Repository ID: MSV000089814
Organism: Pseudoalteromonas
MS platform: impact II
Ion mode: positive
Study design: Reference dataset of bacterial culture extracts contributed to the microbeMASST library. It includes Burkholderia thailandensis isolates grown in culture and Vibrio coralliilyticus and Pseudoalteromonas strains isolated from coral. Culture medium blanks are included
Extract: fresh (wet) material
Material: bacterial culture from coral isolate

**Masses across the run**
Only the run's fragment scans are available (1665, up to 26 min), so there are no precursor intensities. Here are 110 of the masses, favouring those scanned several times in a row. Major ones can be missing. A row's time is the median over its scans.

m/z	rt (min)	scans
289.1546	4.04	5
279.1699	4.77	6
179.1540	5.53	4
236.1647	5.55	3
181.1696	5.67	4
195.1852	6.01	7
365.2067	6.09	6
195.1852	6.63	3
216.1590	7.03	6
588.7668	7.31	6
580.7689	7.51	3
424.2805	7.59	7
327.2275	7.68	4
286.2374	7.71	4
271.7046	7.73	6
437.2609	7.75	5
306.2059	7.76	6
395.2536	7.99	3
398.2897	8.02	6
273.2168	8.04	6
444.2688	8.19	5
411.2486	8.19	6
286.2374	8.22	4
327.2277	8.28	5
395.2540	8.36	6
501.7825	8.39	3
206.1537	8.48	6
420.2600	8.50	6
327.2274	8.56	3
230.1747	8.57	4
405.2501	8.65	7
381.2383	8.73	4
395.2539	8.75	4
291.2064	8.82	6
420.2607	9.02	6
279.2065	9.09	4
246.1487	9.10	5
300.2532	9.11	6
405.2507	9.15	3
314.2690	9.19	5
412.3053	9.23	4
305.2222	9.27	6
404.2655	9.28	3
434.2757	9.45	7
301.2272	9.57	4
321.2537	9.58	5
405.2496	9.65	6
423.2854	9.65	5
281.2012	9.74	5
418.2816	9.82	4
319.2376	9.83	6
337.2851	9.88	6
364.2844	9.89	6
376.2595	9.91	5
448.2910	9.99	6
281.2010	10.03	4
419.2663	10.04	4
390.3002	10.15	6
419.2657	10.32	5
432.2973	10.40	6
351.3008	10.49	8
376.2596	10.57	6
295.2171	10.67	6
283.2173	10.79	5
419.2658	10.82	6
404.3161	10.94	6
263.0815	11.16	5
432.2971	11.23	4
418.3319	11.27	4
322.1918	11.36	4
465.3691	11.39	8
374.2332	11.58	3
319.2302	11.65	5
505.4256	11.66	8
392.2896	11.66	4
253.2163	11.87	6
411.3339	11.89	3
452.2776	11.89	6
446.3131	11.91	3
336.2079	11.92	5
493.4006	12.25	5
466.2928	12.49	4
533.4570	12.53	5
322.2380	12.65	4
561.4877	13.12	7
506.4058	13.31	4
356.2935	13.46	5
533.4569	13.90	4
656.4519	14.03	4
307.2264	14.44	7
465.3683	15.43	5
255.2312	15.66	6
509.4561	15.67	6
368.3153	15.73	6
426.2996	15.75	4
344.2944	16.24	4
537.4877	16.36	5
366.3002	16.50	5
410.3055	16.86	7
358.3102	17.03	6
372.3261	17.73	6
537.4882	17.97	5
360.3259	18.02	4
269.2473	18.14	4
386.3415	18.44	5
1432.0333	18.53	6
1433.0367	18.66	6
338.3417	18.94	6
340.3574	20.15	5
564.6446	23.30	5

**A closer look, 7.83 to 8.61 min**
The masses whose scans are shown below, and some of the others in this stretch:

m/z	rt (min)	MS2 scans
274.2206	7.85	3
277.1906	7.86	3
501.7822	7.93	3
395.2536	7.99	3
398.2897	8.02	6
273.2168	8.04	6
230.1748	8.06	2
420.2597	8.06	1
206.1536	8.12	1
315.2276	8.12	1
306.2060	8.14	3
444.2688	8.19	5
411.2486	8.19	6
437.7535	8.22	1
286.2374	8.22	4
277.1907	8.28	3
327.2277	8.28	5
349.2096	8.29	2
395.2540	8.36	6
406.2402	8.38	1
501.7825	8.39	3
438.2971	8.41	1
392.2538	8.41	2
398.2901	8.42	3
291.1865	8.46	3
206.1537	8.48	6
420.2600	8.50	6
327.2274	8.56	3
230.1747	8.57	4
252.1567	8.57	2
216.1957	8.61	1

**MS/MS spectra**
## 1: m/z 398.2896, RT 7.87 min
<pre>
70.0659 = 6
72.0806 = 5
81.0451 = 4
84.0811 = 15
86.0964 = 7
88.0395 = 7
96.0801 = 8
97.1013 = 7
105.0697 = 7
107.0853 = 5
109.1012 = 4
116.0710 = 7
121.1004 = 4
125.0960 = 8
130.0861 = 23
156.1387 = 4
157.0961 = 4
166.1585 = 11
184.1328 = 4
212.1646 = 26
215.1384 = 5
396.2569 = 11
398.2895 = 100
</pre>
Ion formula C22H40NO5+; adduct and structure open. (p = 0.98)

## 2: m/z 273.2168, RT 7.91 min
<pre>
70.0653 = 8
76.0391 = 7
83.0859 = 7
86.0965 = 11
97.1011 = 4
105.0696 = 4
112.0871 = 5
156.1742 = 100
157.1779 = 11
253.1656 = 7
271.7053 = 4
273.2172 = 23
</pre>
Assigned ions: 156.1742 C10H22N+, 86.0965 C5H12N+, 70.0653 C4H8N+. Ion C14H29N2O3+, likely [M+H]+ of C14H28N2O3; structure open. (p = 0.98). Class: Carboxylic acids and derivatives.
Chance of each structure for C14H28N2O3 [M+H]+: CCCCCCCCCC(N)CC(=O)NCC(=O)O (in silico) (0.21); none of these (0.79)

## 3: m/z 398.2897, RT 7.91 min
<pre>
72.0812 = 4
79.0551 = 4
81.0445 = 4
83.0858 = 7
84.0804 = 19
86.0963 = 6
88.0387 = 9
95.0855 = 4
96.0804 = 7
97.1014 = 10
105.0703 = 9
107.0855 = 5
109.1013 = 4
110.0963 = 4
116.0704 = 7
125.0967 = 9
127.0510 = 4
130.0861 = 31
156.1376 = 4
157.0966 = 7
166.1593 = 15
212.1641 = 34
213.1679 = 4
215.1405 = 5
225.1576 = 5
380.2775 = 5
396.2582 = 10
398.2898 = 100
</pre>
Ion formula C22H40NO5+; adduct and structure open. (p = 0.98)

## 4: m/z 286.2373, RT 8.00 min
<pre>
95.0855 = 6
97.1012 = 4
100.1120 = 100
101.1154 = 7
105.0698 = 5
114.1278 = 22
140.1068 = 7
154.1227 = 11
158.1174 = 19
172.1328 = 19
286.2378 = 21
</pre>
Fragments: 114.1278 C7H16N+, 100.1120 C6H14N+. Ion C16H32NO3+, likely [M+H]+ of C16H31NO3; structure open. (p = 0.72)

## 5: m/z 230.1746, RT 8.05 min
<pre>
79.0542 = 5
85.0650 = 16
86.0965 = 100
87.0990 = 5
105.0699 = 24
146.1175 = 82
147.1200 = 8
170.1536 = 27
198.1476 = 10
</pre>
Fragment formulas: 146.1175 C7H16NO2+, 86.0965 C5H12N+. Ion C12H24NO3+, likely [M+H]+ of C12H23NO3; structure open. (p = 0.99). Class: Carboxylic acids and derivatives.
Chance of each structure for C12H23NO3 [M+H]+: methyl 4-methyl-2-(pentanoylamino)pentanoate, CCCCC(=O)NC(CC(C)C)C(=O)OC (0.10); none of these (0.90)

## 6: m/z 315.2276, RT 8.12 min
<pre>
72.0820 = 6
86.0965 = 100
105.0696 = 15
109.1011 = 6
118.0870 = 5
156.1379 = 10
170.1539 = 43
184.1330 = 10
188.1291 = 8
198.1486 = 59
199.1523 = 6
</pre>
Ion C16H31N2O4+, likely [M+H]+ of C16H30N2O4; structure open. (p = 1.00)

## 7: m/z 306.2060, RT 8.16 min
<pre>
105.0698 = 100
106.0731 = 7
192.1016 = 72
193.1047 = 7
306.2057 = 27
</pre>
Ion C18H28NO3+, likely [M+H]+ of C18H27NO3; structure open. (p = 0.87) Class: Carboxylic acids and derivatives.

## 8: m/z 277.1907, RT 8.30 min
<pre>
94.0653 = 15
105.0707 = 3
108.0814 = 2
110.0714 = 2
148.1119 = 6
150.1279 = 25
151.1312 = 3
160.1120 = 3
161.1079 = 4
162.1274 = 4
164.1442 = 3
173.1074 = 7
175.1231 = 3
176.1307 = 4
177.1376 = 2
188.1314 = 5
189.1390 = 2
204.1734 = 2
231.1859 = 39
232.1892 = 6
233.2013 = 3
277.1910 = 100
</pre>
Ion C16H25N2O2+, likely [M+H]+ of C16H24N2O2; structure open. (p = 0.84).
Chance of each structure for C16H24N2O2 [M+H]+: O=C(O)C1CCCC2C3CC(CN12)C1=CCCCN1C3 (in silico) (0.08); Cn1ccc2c1CC1(C(=O)O)CCCN1C2C(C)(C)C (0.06); none of these (0.86)

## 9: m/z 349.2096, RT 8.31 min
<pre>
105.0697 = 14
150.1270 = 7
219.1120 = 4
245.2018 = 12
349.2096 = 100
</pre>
Ion C17H30N2NaO4+, likely [M+Na]+ of C17H30N2O4; structure open. (p = 0.92) Class: Carboxylic acids and derivatives. Another ion of the same compound would help confirm this.

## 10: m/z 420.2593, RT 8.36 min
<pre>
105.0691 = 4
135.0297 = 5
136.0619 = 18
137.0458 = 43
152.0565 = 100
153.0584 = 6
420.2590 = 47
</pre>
Ion C21H34N5O4+, likely [M+H]+ of C21H33N5O4; structure open. (p = 0.88). Class: Imidazopyrimidines.
Chance of each structure for C21H33N5O4 [M+H]+: O=C(O)CCCCCCCCCCCCCCC(=O)Nc1nc2[nH]cnc2c(=O)[nH]1 (in silico) (0.23); none of these (0.77)

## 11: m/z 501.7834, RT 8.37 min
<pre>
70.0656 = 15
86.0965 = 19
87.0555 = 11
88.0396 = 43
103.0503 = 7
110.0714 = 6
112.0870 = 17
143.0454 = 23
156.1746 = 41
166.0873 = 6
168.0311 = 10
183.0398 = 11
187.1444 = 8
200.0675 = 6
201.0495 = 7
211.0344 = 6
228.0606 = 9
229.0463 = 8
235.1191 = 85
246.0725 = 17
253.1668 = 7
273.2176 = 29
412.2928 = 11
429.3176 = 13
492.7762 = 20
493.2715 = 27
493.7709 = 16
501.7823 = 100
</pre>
Small ions: 156.1746 C10H22N+, 143.0454 C5H7N2O3+, 112.0870 C5H10N3+, 88.0396 C3H6NO2+, 86.0965 C5H12N+. Often a marker: 86.0965 (leucine or isoleucine immonium); isomers are possible.

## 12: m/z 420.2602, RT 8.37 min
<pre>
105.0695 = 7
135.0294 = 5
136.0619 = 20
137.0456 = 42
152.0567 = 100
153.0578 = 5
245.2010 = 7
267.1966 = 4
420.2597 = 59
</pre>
Assigned product ions: 245.2010 C16H25N2+, 152.0567 C5H6N5O+, 137.0456 C5H5N4O+, 136.0619 C5H6N5+, 135.0294 C5H3N4O+, 105.0695 C8H9+. Ion C21H34N5O4+, likely [M+H]+ of C21H33N5O4; structure open. (p = 0.88). Class: Imidazopyrimidines.
Chance of each structure for C21H33N5O4 [M+H]+: O=C(O)CCCCCCCCCCCCCCC(=O)Nc1nc2[nH]cnc2c(=O)[nH]1 (in silico) (0.23); none of these (0.77)

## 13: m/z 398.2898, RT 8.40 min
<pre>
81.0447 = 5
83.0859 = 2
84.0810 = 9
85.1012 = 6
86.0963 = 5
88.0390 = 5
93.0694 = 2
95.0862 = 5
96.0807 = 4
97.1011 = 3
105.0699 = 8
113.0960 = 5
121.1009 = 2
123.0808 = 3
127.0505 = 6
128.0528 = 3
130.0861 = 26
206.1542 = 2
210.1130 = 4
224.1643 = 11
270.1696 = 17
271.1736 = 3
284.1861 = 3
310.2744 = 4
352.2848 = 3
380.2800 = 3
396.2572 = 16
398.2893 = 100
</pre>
Mass differences fit H2O to 380.2800, CH2O2 to 352.2848. Assigned product ions: 270.1696 C14H24NO4+, 224.1643 C13H22NO2+, 130.0861 C6H12NO2+. Ion C22H40NO5+, likely [M+H]+ of C22H39NO5; structure open. (p = 0.83) Class: Carboxylic acids and derivatives.

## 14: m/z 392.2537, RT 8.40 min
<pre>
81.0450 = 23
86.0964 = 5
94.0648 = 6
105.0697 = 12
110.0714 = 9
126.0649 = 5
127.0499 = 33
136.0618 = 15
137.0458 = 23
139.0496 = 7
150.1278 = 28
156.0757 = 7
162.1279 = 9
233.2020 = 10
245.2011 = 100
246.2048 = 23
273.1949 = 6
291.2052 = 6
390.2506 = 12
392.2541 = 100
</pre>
Assigned ions: 245.2011 C16H25N2+, 150.1278 C10H16N+, 127.0499 C5H7N2O2+, 81.0450 C4H5N2+. Best ion formula, uncertain: C21H34N3O4+. (p = 0.64).
Chance of each structure for C21H33N3O4 [M+H]+: CC(O)C(NC(=O)CN1CCCC2=CC3CC(CN4CCCCC34)C21)C(=O)O (in silico) (0.12); none of these (0.88)

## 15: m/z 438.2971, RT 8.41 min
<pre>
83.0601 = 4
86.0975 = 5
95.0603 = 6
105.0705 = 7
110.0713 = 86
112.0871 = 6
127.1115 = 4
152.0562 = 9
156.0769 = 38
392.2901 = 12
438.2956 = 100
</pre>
Ion C23H40N3O5+, likely [M+H]+ of C23H39N3O5; structure open. (p = 0.94). Class: Carboxylic acids and derivatives.
Chance of each structure for C23H39N3O5 [M+H]+: O=C(O)CCCCCCCCCCCCCCCC(=O)NC(Cc1cnc[nH]1)C(=O)O (in silico) (0.12); CCCCCCCCOC(=O)CCCCCCCC(=O)NC(Cc1cnc[nH]1)C(=O)O (in silico) (0.04); none of these (0.84)

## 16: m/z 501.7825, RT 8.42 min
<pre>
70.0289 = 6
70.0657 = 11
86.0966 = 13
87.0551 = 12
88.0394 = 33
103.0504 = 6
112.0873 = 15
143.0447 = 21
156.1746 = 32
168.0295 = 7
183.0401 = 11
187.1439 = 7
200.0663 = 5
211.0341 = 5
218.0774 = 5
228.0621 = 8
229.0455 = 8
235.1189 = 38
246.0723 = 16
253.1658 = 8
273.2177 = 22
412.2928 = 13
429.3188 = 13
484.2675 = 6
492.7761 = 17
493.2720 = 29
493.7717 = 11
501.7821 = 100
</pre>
Small ions: 156.1746 C10H22N+, 143.0447 C5H7N2O3+, 88.0394 C3H6NO2+, 87.0551 C3H7N2O+, 86.0966 C5H12N+. Often a marker: 86.0966 (leucine or isoleucine immonium); isomers are possible.

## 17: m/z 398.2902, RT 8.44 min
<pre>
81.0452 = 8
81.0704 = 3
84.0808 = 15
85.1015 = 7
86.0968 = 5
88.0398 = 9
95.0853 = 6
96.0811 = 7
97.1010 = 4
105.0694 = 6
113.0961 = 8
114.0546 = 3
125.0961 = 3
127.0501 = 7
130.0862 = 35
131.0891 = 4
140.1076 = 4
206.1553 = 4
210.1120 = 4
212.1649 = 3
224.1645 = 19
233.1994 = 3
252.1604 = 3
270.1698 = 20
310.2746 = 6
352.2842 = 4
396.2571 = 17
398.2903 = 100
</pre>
Fragments: 270.1698 C14H24NO4+, 224.1645 C13H22NO2+, 130.0862 C6H12NO2+, 113.0961 C7H13O+, 88.0398 C3H6NO2+, 84.0808 C5H10N+. Ion C22H40NO5+, likely [M+H]+ of C22H39NO5; structure open. (p = 0.82) Class: Carboxylic acids and derivatives.

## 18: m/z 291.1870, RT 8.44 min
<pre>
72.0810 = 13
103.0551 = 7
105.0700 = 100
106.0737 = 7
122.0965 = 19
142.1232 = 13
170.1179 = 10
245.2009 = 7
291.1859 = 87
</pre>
Ion C20H23N2+, likely [M+H]+ of C20H22N2; structure open. (p = 0.71)

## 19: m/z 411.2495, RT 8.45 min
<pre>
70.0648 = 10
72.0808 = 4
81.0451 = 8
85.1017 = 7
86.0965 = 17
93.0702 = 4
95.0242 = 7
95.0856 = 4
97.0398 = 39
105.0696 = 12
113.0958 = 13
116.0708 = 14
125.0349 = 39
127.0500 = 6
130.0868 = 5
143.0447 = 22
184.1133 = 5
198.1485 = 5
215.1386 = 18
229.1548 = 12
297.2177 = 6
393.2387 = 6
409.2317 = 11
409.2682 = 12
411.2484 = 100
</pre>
Peaks explained: 125.0349 C5H5N2O2+, 97.0398 C4H5N2O+. Ion formula C21H35N2O6+; adduct and structure open. (p = 0.92)

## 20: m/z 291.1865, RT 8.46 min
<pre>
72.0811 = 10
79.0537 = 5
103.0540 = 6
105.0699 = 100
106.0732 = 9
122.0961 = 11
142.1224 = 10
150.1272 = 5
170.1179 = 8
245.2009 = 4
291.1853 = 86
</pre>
Ion C20H23N2+, likely [M+H]+ of C20H22N2; structure open. (p = 0.71)

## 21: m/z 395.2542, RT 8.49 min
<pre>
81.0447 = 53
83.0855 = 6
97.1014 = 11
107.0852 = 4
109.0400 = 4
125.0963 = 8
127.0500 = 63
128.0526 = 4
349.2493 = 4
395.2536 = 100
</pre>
Assigned product ions: 127.0500 C5H7N2O2+, 125.0963 C8H13O+, 107.0852 C8H11+, 97.1014 C7H13+, 83.0855 C6H11+, 81.0447 C4H5N2+. Formula only (level 4): C21H34N2O5, [M+H]+.

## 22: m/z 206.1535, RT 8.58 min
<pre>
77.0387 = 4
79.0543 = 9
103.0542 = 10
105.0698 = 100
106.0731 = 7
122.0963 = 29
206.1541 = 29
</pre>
Ion C13H20NO+, likely [M+H]+ of C13H19NO; structure open. (p = 0.99).
Chance of each structure for C13H19NO [M+H]+: 3-methyl-n-(2-phenylethyl)butanamide, CC(C)CC(=O)NCCc1ccccc1 (0.14); N-(2-phenylethyl)pentanamide, CCCCC(=O)NCCc1ccccc1 (0.07); 2-Methylbutyric acid 2-phenylethylamide, CCC(C)C(=O)NCCc1ccccc1 (0.06); none of these (0.73)

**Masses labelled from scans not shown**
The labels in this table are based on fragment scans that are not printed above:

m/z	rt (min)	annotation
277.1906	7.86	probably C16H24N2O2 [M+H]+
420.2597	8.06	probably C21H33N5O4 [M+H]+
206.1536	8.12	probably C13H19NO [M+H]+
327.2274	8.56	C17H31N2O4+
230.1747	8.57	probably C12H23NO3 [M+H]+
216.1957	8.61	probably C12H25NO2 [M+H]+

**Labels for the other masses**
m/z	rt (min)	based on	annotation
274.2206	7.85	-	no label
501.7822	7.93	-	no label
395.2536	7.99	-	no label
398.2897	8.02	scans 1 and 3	C22H40NO5+
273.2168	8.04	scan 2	probably C14H28N2O3 [M+H]+
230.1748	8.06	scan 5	probably C12H23NO3 [M+H]+
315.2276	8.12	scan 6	probably C16H30N2O4 [M+H]+
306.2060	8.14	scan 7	probably C18H27NO3 [M+H]+
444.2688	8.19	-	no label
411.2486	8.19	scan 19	C21H35N2O6+
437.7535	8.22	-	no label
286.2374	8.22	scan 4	probably C16H31NO3 [M+H]+
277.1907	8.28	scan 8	probably C16H24N2O2 [M+H]+
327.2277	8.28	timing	probably [M+H]+ of the molecule that gives 349.2096 (C17H30N2O4)
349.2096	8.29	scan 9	probably C17H30N2O4 [M+Na]+
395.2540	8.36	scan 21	probably C21H34N2O5 [M+H]+
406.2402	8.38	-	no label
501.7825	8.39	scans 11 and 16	no label
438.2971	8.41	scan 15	probably C23H39N3O5 [M+H]+
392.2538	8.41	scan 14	tentatively C21H34N3O4+
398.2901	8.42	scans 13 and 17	probably C22H39NO5 [M+H]+
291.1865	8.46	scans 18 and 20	probably C20H22N2 [M+H]+
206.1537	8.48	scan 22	probably C13H19NO [M+H]+
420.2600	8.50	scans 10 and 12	probably C21H33N5O4 [M+H]+
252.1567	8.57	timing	probably [M+Na]+ of the molecule that gives 230.1747 (C12H23NO3)

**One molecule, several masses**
- At 8.29 min, 2 masses probably come from one molecule, C17H30N2O4: 349.2096 [M+Na]+ and 327.2277 [M+H]+.
- At 8.57 min, 2 masses probably come from one molecule, C12H23NO3: 230.1747 [M+H]+ and 252.1567 [M+Na]+.